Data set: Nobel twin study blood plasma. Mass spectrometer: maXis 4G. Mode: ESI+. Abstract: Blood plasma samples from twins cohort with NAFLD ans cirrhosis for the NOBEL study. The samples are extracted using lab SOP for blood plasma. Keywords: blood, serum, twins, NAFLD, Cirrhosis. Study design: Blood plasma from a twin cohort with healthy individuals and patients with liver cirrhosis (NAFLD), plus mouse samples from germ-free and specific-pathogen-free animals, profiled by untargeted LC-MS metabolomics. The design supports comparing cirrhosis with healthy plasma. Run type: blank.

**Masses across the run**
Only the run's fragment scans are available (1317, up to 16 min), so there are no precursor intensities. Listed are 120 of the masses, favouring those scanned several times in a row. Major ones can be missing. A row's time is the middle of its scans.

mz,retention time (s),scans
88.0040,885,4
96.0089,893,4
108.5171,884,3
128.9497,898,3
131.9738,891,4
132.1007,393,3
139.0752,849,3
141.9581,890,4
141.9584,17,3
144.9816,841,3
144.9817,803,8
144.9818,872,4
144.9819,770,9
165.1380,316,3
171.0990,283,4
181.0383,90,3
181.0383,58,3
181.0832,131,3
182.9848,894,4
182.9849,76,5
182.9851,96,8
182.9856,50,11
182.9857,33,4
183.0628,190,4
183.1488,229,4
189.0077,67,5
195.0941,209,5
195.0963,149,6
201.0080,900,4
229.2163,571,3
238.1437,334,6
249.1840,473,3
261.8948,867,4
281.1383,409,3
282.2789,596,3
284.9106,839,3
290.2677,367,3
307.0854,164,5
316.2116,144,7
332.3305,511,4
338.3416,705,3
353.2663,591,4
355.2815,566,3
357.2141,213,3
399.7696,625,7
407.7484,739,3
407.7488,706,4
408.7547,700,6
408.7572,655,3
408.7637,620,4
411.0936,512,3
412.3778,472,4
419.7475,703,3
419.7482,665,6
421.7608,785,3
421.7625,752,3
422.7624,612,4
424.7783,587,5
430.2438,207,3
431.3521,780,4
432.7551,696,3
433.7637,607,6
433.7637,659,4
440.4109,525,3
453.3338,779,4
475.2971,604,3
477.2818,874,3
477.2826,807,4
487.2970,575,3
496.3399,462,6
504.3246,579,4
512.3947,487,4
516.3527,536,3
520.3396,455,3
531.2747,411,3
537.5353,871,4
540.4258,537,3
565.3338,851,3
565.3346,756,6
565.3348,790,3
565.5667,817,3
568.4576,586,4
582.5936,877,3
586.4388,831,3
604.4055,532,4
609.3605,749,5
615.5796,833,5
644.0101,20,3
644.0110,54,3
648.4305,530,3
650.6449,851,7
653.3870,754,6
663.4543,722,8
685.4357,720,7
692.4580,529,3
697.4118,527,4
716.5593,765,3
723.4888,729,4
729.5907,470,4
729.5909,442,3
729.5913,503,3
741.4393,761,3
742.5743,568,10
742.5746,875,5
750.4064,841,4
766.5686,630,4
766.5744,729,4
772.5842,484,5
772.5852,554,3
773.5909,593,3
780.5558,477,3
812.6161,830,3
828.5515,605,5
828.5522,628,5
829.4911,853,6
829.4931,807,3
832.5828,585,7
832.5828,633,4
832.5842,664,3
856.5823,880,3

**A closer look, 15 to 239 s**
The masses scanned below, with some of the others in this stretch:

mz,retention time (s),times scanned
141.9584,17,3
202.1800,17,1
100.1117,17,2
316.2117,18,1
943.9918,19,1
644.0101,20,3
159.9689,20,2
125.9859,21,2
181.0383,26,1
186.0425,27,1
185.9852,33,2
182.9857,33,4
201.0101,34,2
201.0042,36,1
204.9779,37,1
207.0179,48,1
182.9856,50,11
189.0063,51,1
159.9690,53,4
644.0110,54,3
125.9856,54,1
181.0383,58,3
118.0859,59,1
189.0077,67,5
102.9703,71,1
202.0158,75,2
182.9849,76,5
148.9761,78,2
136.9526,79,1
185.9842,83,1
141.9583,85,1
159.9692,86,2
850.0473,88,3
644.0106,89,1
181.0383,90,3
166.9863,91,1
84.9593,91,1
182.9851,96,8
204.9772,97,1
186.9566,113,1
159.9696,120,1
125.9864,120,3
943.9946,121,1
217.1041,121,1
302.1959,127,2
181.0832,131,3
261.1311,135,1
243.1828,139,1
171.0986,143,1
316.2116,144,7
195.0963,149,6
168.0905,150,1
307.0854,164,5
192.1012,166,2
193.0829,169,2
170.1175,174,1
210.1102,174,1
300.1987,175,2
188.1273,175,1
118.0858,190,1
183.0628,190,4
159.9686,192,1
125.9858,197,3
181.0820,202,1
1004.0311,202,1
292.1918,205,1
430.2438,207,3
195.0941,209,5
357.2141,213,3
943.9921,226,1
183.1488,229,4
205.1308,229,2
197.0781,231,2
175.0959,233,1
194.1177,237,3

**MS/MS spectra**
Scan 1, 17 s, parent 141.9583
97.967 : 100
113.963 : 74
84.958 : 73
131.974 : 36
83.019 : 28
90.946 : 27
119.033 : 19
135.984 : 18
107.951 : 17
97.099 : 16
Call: Likely inorganic or metal-containing ion. Confidence 0.65.

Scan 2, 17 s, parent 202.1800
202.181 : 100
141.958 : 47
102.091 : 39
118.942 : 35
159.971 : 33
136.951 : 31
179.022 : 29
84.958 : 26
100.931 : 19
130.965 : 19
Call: No annotation.

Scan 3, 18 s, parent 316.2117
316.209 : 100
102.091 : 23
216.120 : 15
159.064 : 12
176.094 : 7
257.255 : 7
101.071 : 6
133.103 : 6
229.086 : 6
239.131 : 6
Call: C16H30NO5+; most likely C16H29NO5 as [M+H]+. No structure assigned.

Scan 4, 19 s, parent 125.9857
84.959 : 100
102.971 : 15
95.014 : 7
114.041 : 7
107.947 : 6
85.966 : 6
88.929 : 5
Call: Likely inorganic or metal-containing ion. Confidence 0.80.

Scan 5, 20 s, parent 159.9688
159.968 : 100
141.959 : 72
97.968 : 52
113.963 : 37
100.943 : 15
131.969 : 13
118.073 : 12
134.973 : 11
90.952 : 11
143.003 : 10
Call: Likely inorganic or metal-containing ion. Confidence 0.65.

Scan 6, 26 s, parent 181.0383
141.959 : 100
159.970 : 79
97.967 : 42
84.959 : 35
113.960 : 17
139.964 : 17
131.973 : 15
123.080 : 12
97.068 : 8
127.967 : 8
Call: Likely inorganic or metal-containing ion. Confidence 0.80.

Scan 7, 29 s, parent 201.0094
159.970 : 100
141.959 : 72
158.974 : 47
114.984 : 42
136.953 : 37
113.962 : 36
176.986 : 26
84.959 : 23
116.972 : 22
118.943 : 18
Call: Likely inorganic or metal-containing ion. Confidence 0.65.

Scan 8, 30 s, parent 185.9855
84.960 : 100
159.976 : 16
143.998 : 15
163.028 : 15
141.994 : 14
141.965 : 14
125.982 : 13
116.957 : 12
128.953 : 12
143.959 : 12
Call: Likely inorganic or metal-containing ion. Confidence 0.65.

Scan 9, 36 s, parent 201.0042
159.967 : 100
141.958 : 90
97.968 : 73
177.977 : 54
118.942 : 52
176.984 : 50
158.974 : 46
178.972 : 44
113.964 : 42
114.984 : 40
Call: Likely inorganic or metal-containing ion. Confidence 0.65.

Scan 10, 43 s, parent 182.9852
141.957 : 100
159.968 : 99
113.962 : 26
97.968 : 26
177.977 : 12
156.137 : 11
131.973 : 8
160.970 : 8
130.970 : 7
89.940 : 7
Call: Likely inorganic or metal-containing ion. Confidence 0.80.

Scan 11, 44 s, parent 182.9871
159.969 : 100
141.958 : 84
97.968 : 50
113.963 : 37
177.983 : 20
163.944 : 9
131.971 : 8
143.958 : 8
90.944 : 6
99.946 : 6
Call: Likely inorganic or metal-containing ion. Confidence 0.80.

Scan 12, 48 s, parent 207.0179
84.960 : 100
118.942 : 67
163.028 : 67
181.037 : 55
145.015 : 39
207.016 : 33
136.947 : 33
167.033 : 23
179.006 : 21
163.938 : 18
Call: Losses from the precursor: CO2 to 163.028.

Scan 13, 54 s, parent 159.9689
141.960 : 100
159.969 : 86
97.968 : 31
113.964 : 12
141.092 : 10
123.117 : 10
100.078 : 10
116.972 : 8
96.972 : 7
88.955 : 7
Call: Likely inorganic or metal-containing ion. Confidence 0.65.

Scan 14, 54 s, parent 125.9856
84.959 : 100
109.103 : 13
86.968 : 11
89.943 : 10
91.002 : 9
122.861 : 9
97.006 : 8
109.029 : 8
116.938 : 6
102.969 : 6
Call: Likely calcium adduct ion: CaC3H4NO2+. This scan alone may not settle the call. Confidence 0.79.

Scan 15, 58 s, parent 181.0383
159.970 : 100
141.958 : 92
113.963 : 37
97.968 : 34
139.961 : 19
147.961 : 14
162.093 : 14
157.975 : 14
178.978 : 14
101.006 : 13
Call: Likely inorganic or metal-containing ion. Confidence 0.80.

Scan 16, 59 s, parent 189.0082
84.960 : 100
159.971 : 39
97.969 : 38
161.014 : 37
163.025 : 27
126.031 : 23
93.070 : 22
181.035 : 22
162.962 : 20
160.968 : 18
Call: Losses from the precursor: CO to 161.014.

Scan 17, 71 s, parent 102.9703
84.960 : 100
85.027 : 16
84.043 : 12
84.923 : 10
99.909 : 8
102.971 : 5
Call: Likely inorganic or metal-containing ion. Confidence 0.65.

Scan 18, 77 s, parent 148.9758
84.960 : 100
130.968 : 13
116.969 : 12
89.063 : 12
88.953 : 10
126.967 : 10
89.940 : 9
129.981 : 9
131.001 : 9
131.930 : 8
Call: Likely inorganic or metal-containing ion. Confidence 0.80.

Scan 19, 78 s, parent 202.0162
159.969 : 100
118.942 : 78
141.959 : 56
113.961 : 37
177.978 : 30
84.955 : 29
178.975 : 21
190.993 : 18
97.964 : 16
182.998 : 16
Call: Likely inorganic or metal-containing ion. Confidence 0.65.

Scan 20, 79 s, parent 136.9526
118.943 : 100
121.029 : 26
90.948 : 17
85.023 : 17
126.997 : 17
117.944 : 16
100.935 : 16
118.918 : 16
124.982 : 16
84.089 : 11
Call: Likely inorganic or metal-containing ion. Confidence 0.65.

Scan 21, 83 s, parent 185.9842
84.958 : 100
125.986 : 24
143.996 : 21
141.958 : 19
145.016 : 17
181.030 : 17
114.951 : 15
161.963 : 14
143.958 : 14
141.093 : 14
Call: Likely inorganic or metal-containing ion. Confidence 0.65.

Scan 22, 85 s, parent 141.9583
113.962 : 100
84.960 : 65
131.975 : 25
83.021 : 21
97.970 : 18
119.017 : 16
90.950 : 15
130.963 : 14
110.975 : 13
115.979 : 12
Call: Likely inorganic or metal-containing ion. Confidence 0.80.

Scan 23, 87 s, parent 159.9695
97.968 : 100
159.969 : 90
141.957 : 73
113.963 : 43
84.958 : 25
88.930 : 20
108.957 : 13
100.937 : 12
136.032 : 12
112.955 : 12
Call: Likely inorganic or metal-containing ion. Confidence 0.80.

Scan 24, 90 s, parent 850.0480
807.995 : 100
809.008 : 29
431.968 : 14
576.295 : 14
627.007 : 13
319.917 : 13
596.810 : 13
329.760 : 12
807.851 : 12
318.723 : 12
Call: Losses from the precursor: C3H6 to 807.995.

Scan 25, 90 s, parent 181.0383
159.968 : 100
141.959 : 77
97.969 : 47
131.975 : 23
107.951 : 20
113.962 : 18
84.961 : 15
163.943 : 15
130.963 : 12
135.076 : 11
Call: Likely inorganic or metal-containing ion. Confidence 0.65.

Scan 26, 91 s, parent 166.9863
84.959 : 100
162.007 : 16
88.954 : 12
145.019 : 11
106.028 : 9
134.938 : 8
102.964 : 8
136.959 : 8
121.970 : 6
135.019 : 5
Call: Likely inorganic or metal-containing ion. Confidence 0.65.

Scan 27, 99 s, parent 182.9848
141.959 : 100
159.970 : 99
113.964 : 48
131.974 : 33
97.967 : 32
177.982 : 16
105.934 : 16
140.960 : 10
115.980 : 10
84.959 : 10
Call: Likely inorganic or metal-containing ion. Confidence 0.80.

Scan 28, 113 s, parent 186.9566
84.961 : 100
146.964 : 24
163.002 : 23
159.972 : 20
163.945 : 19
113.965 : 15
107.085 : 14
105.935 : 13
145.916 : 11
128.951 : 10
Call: Likely inorganic or metal-containing ion. Confidence 0.65.

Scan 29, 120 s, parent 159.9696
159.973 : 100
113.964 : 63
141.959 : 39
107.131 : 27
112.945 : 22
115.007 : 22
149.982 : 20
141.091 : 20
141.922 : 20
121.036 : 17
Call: Losses from the precursor: H2O to 141.959, CH2O2 to 113.964.

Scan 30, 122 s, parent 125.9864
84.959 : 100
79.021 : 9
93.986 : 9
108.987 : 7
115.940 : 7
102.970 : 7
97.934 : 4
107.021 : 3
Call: Likely inorganic or metal-containing ion. Confidence 0.80.

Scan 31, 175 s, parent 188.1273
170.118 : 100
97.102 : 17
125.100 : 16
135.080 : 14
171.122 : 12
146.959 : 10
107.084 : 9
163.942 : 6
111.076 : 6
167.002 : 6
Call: Ion formula probably C9H18NO3+.

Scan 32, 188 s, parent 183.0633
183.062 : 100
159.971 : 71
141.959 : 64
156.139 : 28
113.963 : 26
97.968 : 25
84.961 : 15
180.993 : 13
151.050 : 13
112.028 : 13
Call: Likely inorganic or metal-containing ion. This scan alone may not settle the call. Confidence 0.72.

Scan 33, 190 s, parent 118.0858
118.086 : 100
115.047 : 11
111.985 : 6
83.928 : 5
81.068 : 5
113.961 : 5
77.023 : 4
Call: Ion formula probably C5H12NO2+. This scan alone may not settle the call.

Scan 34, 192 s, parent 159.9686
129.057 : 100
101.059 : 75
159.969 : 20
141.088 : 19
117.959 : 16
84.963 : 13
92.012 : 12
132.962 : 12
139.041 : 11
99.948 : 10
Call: Losses from the precursor: C2H2O to 117.959, C2H4O2 to 99.948.

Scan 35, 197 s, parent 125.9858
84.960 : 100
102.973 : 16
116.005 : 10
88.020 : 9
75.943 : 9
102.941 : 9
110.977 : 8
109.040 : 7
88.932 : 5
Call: Likely calcium adduct ion: CaC3H4NO2+. Confidence 0.61.

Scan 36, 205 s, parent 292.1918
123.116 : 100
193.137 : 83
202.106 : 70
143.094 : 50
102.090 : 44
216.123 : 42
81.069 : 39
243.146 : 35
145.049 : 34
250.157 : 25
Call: No annotation.

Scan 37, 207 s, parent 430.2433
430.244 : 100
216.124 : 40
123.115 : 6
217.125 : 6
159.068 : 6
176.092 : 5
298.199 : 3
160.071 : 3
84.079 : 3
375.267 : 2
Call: The ion is C21H36NO8+. This scan alone may not settle the call.

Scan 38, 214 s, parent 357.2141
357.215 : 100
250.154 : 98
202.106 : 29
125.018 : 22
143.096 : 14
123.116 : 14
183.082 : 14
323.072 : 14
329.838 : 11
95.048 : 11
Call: Unknown.

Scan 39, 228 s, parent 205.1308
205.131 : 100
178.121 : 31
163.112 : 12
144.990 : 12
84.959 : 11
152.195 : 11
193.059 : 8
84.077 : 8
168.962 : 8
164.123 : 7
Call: The ion is C10H18N2NaO+. This scan alone may not settle the call.

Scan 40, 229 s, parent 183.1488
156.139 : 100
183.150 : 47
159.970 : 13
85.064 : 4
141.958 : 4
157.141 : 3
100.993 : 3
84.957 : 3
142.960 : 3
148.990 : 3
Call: C10H19N2O+; most likely C10H18N2O as [M+H]+. No structure assigned. This scan alone may not settle the call. Confidence 0.89.
Fragment ions: 183.150: C10H19N2O+ (precursor); 156.139: C9H18NO+ loss of HCN; 85.064: C5H9O+ loss of C5H10N2

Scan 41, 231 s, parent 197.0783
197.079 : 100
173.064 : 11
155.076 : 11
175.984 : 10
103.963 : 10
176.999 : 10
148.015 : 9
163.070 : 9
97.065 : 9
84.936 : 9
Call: The ion is C8H14NaO4+. This ion alone may not settle the call.

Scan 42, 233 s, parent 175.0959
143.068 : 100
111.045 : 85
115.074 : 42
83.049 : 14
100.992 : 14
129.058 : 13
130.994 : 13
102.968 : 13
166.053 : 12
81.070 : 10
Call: The ion is C8H15O4+. This scan alone may not settle the call. Some main peaks are unassigned, so the spectrum may be mixed.

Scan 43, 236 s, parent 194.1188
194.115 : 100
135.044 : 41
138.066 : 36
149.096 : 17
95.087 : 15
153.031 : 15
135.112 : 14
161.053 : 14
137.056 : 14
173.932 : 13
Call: Losses from the precursor: C3H9N to 135.044.

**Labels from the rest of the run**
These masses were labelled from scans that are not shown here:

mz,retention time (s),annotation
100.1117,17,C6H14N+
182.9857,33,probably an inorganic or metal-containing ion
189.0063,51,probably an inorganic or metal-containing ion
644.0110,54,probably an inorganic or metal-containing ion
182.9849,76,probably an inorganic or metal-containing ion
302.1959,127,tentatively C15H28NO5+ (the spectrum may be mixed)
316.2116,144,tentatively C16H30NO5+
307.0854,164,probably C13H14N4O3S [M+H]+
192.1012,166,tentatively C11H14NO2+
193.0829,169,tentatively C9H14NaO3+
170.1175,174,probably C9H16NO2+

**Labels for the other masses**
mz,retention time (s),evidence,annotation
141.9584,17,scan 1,probably an inorganic or metal-containing ion
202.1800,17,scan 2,no label
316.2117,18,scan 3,probably C16H29NO5 [M+H]+
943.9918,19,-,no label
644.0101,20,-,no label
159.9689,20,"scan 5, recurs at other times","probably an inorganic or metal-containing ion (perhaps background, or a peak's tail)"
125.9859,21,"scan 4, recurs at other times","probably an inorganic or metal-containing ion (perhaps background, or a peak's tail)"
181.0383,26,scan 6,probably an inorganic or metal-containing ion
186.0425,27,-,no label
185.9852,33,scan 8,probably an inorganic or metal-containing ion
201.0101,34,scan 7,probably an inorganic or metal-containing ion
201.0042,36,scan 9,probably an inorganic or metal-containing ion
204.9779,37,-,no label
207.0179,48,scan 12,no label
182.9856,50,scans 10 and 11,probably an inorganic or metal-containing ion
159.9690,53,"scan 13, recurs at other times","probably an inorganic or metal-containing ion (perhaps background, or a peak's tail)"
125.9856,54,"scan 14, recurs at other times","probably a calcium adduct ion (perhaps background, or a peak's tail)"
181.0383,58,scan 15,probably an inorganic or metal-containing ion
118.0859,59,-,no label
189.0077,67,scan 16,no label
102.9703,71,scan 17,probably an inorganic or metal-containing ion
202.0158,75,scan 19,probably an inorganic or metal-containing ion
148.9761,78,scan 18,probably an inorganic or metal-containing ion
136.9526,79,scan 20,probably an inorganic or metal-containing ion
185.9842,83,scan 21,probably an inorganic or metal-containing ion
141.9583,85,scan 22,probably an inorganic or metal-containing ion
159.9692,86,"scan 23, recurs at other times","probably an inorganic or metal-containing ion (perhaps background, or a peak's tail)"
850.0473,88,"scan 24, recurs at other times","no label (perhaps background, or a peak's tail)"
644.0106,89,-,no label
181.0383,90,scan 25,probably an inorganic or metal-containing ion
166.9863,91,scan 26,probably an inorganic or metal-containing ion
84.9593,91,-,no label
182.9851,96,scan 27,probably an inorganic or metal-containing ion
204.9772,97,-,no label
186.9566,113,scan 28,probably an inorganic or metal-containing ion
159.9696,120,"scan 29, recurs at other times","no label (perhaps background, or a peak's tail)"
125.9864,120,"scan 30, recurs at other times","probably an inorganic or metal-containing ion (perhaps background, or a peak's tail)"
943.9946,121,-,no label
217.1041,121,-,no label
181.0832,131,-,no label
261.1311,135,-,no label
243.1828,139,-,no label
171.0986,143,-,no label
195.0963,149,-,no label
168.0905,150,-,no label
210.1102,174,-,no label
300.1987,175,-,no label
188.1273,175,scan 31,tentatively C9H18NO3+
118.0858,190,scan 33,tentatively C5H12NO2+
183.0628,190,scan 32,probably an inorganic or metal-containing ion
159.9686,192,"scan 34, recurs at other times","no label (perhaps background, or a peak's tail)"
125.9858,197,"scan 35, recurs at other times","probably a calcium adduct ion (perhaps background, or a peak's tail)"
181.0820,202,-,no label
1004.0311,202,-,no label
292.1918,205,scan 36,no label
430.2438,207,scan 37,probably C21H36NO8+
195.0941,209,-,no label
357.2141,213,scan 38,no label
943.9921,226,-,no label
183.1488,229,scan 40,probably C10H18N2O [M+H]+
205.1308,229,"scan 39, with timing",probably [M+Na]+ of the molecule that gives 183.1488 (C10H18N2O)
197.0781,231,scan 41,probably C8H14NaO4+
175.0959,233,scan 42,probably C8H15O4+ (the spectrum may be mixed)
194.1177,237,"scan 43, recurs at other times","no label (perhaps background, or a peak's tail)"

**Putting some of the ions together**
- At 229 s, 2 masses probably come from one molecule, C10H18N2O: 183.1488 [M+H]+ and 205.1308 [M+Na]+.